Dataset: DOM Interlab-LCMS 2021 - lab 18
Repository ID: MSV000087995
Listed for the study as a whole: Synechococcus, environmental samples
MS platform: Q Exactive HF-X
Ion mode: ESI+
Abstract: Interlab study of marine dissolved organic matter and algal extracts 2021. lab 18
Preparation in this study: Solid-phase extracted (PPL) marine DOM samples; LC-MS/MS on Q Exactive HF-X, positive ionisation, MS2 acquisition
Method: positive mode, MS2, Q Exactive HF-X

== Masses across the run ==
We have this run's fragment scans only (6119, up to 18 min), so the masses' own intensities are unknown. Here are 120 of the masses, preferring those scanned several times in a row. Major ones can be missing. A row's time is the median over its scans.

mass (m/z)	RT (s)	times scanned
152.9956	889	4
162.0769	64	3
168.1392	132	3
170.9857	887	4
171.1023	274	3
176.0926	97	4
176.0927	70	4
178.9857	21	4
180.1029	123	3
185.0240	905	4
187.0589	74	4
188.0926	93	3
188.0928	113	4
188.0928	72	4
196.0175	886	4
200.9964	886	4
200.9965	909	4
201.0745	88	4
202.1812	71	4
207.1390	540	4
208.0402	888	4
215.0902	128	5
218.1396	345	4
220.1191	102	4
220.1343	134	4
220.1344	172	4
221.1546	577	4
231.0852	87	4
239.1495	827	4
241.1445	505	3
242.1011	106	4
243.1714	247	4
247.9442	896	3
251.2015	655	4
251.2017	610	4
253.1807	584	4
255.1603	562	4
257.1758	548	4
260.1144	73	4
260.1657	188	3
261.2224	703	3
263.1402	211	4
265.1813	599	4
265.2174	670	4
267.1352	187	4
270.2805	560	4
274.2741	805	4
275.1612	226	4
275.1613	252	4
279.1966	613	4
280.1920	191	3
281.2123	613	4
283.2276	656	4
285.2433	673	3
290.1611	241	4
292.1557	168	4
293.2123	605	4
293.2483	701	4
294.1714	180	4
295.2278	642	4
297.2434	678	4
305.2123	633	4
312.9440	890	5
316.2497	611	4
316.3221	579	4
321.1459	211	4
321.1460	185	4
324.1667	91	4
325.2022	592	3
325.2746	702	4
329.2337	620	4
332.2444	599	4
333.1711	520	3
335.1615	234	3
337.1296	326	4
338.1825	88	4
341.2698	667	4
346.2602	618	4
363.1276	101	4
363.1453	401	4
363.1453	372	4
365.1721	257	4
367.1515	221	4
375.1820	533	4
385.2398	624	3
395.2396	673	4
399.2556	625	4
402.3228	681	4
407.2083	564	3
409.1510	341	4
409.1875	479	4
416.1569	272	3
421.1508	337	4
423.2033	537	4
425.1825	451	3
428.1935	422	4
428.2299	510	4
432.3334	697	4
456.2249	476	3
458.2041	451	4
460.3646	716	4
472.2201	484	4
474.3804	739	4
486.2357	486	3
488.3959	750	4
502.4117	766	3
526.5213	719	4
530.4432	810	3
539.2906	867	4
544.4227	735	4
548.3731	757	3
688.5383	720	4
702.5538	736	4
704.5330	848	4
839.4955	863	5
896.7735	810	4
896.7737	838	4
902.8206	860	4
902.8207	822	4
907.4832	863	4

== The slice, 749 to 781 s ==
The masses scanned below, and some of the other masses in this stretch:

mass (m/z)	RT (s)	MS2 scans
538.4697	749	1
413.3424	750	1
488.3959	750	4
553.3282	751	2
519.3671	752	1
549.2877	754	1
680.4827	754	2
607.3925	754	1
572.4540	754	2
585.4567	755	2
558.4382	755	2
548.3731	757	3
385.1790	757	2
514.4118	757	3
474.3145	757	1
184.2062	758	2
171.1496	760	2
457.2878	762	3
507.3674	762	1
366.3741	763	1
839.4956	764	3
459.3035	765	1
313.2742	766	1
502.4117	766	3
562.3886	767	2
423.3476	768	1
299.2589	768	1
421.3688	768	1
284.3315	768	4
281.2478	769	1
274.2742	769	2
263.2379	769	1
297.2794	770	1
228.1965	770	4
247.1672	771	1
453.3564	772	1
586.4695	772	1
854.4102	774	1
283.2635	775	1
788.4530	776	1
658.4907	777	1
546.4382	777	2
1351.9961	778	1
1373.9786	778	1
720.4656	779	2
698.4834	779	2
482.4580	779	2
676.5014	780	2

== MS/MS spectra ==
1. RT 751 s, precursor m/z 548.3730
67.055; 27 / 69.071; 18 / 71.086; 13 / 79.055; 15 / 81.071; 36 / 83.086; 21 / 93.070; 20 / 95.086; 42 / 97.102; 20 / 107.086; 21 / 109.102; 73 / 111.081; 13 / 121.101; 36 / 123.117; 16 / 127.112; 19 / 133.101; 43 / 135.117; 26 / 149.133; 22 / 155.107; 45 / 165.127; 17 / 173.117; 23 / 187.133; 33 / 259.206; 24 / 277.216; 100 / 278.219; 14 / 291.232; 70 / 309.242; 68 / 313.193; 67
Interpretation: Small ions: 133.101 C10H13+, 121.101 C9H13+, 109.102 C8H13+, 95.086 C7H11+, 81.071 C6H9+. Tentative formulas, best first: C28H55NO7P+ 0.59. Top candidate: [M+H]+ of C28H54NO7P.

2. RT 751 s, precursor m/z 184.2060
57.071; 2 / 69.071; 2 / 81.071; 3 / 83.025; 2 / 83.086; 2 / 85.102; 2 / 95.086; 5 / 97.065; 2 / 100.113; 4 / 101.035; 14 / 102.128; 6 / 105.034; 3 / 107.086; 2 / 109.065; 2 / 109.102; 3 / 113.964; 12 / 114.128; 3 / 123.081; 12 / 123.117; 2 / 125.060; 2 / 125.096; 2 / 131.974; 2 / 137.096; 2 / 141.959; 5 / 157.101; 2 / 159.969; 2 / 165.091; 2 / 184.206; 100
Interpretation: Tentative composition C12H26N+.

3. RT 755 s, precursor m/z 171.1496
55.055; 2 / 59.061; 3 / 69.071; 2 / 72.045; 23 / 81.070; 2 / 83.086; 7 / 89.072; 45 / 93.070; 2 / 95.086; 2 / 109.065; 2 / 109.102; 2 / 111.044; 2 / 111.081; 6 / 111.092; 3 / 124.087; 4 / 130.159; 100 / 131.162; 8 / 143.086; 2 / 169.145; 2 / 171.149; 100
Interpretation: Likely formula C9H18N2O ([M+H]+, ion C9H19N2O+).

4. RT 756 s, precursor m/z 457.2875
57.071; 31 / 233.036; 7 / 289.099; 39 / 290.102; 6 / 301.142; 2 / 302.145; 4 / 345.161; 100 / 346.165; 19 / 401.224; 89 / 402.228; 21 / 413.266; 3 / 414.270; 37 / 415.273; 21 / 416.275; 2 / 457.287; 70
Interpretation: Neutral losses: C4H8 to 401.224. Tentative composition C28H42O3P+. Confidence 0.71.
Ranked candidates for C28H41O3P [M+H]+: CC(C)(C)c1cc(C(C)(C)C)c2op(O)oc3c(C(C)(C)C)cc(C(C)(C)C)cc3c2c1 (27%); none of these (73%)

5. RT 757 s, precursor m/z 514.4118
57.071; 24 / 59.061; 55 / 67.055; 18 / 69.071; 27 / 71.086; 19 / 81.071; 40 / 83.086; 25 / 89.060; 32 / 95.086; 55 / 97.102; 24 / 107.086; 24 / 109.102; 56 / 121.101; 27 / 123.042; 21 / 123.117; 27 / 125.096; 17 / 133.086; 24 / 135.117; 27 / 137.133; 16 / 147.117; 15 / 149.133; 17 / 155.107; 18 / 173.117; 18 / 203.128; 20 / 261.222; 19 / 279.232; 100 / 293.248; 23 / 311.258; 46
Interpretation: Likely formula C29H52O6 ([M+NH4]+, ion C29H56NO6+). Confidence 0.87.

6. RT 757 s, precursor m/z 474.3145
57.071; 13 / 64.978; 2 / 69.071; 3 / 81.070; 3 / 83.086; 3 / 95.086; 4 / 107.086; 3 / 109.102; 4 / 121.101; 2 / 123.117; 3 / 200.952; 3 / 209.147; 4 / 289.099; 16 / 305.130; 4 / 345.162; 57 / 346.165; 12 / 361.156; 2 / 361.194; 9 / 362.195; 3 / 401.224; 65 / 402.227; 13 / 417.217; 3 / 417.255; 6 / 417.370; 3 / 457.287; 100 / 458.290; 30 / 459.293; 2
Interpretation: Neutral losses: NH3 to 457.287. Tentative composition C28H45NO3P+. Another ion of the same compound would help confirm this. Confidence 0.55.

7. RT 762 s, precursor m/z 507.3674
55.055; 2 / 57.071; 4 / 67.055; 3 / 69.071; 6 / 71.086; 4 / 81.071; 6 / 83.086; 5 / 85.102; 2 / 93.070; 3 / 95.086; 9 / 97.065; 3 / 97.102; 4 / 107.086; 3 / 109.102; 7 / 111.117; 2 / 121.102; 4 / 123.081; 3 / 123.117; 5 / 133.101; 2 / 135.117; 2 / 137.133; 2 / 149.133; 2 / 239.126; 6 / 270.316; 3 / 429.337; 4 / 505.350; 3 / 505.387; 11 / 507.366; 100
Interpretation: Likely formula C28H52O6 ([M+Na]+, ion C28H52NaO6+). Another ion of the same compound would help confirm this. Confidence 0.77.

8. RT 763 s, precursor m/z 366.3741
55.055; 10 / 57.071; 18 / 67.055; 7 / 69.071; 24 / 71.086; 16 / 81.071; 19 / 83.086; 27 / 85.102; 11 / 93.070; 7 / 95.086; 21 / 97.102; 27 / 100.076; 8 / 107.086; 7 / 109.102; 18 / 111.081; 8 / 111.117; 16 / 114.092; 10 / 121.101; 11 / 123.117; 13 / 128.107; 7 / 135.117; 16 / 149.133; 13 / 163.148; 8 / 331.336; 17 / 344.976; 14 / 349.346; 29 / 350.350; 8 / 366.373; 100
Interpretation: Neutral losses: NH3 to 349.346, H2O + NH3 to 331.336. Likely formula C24H47NO ([M+H]+, ion C24H48NO+). Confidence 0.95. Likely class: Fatty Acyls.

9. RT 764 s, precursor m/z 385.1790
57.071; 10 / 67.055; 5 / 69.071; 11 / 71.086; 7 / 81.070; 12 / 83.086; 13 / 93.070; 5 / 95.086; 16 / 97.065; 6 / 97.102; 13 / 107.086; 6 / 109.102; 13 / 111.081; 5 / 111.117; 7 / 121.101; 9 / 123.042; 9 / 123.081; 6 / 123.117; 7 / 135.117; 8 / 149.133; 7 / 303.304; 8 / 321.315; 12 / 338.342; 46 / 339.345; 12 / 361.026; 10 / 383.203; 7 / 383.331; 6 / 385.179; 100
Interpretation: Small ions: 109.102 C8H13+, 97.102 C7H13+, 95.086 C7H11+, 83.086 C6H11+, 81.070 C6H9+.

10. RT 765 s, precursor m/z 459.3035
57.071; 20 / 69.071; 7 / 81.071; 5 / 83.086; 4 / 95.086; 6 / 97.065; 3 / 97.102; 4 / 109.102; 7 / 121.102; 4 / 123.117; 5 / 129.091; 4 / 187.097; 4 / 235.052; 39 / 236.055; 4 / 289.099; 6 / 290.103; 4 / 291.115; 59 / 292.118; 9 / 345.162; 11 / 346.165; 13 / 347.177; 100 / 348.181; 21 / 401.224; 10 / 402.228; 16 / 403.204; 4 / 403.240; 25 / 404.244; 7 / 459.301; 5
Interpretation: Neutral losses: C4H8 to 403.240. Likely formula C28H43O3P ([M+H]+, ion C28H44O3P+). Confidence 0.88. Likely class: Benzene and substituted derivatives.
Ranked candidates for C28H43O3P [M+H]+: bis(2,4-ditert-butylphenyl) hydrogen phosphite, CC(C)(C)c1ccc(OP(O)Oc2ccc(C(C)(C)C)cc2C(C)(C)C)c(C(C)(C)C)c1 (14%); bis(3,4-ditert-butylphenyl) hydrogen phosphite, CC(C)(C)c1ccc(OP(O)Oc2ccc(C(C)(C)C)c(C(C)(C)C)c2)cc1C(C)(C)C (3%); none of these (83%)

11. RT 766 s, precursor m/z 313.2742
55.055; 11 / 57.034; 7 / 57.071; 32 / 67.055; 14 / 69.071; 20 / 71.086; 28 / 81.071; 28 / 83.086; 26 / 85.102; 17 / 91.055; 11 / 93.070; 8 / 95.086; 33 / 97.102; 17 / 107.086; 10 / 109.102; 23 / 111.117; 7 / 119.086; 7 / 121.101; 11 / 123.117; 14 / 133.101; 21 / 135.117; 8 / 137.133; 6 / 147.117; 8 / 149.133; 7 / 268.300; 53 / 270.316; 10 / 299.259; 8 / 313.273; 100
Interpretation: Composition C19H37O3+; not identified further. May be an in-source fragment. Confidence 0.97.

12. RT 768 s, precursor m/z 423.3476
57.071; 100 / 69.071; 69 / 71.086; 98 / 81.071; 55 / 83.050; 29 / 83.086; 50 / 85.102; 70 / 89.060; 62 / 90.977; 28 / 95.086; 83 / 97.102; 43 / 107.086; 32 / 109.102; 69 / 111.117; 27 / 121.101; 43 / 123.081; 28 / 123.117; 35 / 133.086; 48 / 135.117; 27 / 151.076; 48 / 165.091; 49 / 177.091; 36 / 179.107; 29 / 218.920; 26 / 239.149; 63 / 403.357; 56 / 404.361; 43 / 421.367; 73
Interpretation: Tentative composition C26H47O4+. Confidence 0.78.

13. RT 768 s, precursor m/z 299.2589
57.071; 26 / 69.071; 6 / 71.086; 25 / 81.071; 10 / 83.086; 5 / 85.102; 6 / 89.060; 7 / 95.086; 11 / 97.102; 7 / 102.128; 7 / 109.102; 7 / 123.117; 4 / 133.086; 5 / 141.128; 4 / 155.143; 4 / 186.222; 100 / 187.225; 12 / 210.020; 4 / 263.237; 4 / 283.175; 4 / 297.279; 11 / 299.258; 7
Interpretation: Likely formula C18H34O3 ([M+H]+, ion C18H35O3+).

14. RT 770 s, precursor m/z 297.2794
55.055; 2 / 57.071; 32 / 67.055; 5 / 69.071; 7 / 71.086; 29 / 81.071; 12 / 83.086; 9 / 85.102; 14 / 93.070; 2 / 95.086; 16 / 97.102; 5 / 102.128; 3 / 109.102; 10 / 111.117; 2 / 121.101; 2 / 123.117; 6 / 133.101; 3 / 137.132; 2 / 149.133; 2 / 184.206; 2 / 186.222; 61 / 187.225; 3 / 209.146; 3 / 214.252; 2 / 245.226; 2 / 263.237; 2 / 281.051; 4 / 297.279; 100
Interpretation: Likely formula C19H36O2 ([M+H]+, ion C19H37O2+). Confidence 0.82.

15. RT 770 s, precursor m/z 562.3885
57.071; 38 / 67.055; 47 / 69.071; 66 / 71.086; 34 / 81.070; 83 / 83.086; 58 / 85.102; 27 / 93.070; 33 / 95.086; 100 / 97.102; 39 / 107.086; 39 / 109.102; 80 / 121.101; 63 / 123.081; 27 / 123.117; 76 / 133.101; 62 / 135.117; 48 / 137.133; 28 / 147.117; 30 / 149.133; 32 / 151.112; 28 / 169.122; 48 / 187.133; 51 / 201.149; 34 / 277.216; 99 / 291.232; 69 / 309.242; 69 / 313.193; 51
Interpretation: Small ions: 123.117 C9H15+, 109.102 C8H13+, 95.086 C7H11+, 81.070 C6H9+, 69.071 C5H9+. Tentative formulas, best first: C29H57NO7P+ 0.59; C31H52N3O6+ 0.09. Top candidate: [M+H]+ of C29H56NO7P.

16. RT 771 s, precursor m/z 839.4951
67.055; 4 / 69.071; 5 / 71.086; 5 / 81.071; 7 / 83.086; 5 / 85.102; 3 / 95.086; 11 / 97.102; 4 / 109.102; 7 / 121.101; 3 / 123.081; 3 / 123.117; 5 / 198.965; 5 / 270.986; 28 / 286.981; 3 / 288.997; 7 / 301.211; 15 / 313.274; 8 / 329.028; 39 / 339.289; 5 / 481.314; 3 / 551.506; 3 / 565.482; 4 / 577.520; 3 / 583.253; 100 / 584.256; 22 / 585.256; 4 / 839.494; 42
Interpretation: Small ions: 109.102 C8H13+, 95.086 C7H11+, 83.086 C6H11+, 81.071 C6H9+, 69.071 C5H9+.

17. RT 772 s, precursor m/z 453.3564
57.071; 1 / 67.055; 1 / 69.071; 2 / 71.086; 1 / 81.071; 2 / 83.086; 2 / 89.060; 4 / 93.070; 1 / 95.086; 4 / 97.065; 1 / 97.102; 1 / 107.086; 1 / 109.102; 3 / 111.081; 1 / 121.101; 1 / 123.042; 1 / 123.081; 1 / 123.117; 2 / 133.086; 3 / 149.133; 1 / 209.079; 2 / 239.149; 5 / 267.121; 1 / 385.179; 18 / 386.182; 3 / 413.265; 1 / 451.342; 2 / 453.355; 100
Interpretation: Small ions: 109.102 C8H13+, 95.086 C7H11+, 89.060 C4H9O2+, 83.086 C6H11+, 81.071 C6H9+. Often a marker: 89.060 (polyethylene glycol unit); isomers are possible.

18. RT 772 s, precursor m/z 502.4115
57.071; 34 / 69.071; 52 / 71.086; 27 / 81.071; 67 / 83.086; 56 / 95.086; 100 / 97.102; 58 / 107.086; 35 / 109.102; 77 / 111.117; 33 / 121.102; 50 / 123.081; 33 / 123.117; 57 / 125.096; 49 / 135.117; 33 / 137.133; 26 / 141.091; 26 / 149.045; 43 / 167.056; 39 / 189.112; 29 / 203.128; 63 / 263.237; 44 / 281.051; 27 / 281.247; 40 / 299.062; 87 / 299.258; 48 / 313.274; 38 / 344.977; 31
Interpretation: Appears at about the same time as scan 7, and the two masses fit one molecule, C28H52O6, as [M+Na]+ there and [M+NH4]+ here. Going by this scan only: Small ions: 123.117 C9H15+, 109.102 C8H13+, 97.102 C7H13+, 95.086 C7H11+, 81.071 C6H9+.

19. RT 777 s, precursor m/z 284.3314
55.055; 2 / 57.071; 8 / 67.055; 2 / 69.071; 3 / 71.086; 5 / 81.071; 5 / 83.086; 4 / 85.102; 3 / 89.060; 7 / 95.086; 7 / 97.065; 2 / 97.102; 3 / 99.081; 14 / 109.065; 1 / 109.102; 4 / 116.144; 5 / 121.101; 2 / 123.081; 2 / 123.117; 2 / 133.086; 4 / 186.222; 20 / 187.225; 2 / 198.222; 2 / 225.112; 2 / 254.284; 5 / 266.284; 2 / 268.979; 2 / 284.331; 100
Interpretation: Tentative composition C19H42N+. This scan alone may not settle the call. Confidence 0.74.

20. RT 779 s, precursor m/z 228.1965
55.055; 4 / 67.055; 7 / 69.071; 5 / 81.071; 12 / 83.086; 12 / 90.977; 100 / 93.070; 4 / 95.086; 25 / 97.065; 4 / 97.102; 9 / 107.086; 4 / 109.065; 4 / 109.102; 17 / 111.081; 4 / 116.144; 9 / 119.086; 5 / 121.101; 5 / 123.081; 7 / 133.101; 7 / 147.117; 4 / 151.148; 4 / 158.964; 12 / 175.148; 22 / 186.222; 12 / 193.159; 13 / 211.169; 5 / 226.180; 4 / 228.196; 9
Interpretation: Neutral losses: H2O + NH3 to 193.159. Composition C13H26NO2+; not identified further.

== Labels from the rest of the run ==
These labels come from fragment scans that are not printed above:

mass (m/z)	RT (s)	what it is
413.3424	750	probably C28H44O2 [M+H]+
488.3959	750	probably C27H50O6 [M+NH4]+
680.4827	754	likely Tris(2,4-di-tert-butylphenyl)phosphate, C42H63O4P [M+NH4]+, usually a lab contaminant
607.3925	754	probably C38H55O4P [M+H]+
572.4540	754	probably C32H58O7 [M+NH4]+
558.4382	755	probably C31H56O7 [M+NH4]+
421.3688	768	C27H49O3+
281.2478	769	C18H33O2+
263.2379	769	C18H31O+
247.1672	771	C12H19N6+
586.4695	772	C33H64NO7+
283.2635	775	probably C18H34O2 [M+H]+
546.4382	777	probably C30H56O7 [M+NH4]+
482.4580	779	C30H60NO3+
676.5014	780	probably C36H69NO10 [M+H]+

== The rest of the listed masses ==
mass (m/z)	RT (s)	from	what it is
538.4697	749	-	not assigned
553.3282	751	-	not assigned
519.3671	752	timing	probably [M+Na]+ of the molecule that gives 514.4118 (C29H52O6)
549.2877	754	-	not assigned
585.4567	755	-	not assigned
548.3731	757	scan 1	not assigned
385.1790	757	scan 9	not assigned
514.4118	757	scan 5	probably C29H52O6 [M+NH4]+
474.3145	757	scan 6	tentatively C28H45NO3P+
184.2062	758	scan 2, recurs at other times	tentatively C12H26N+ (perhaps background, or a peak's tail)
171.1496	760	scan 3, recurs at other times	probably C9H18N2O [M+H]+ (perhaps background, or a peak's tail)
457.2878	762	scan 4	tentatively C28H42O3P+
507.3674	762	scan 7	probably C28H52O6 [M+Na]+
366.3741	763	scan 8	probably C24H47NO [M+H]+
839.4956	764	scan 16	not assigned
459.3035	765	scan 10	probably C28H43O3P [M+H]+
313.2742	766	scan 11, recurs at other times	probably C19H37O3+ (perhaps background, or a peak's tail)
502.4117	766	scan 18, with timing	probably [M+NH4]+ of the molecule that gives 507.3674 (C28H52O6)
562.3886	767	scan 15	not assigned
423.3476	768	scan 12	tentatively C26H47O4+
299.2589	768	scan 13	probably C18H34O3 [M+H]+
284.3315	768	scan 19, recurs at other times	tentatively C19H42N+ (perhaps background, or a peak's tail)
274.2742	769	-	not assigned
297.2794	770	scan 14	probably C19H36O2 [M+H]+
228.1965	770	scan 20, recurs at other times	probably C13H26NO2+ (perhaps background, or a peak's tail)
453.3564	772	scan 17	not assigned
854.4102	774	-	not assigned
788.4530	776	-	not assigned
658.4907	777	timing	probably [M+H-H2O]+ of the molecule that gives 676.5014 (C36H69NO10)
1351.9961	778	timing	probably [2M+H]+ of the molecule that gives 676.5014 (C36H69NO10)
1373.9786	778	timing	probably [2M+Na]+ of the molecule that gives 676.5014 (C36H69NO10)
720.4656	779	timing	probably [M+2Na-H]+ of the molecule that gives 676.5014 (C36H69NO10)
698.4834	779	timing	probably [M+Na]+ of the molecule that gives 676.5014 (C36H69NO10)

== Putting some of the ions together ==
- At 757 s, 2 masses probably come from one molecule, C29H52O6: 514.4118 [M+NH4]+ and 519.3671 [M+Na]+.
- At 762 s, 2 masses probably come from one molecule, C28H52O6: 507.3674 [M+Na]+ and 502.4117 [M+NH4]+.
- At 780 s, 6 masses probably come from one molecule, C36H69NO10: 676.5014 [M+H]+, 698.4834 [M+Na]+, 658.4907 [M+H-H2O]+, 720.4656 [M+2Na-H]+, 1351.9961 [2M+H]+ and 1373.9786 [2M+Na]+.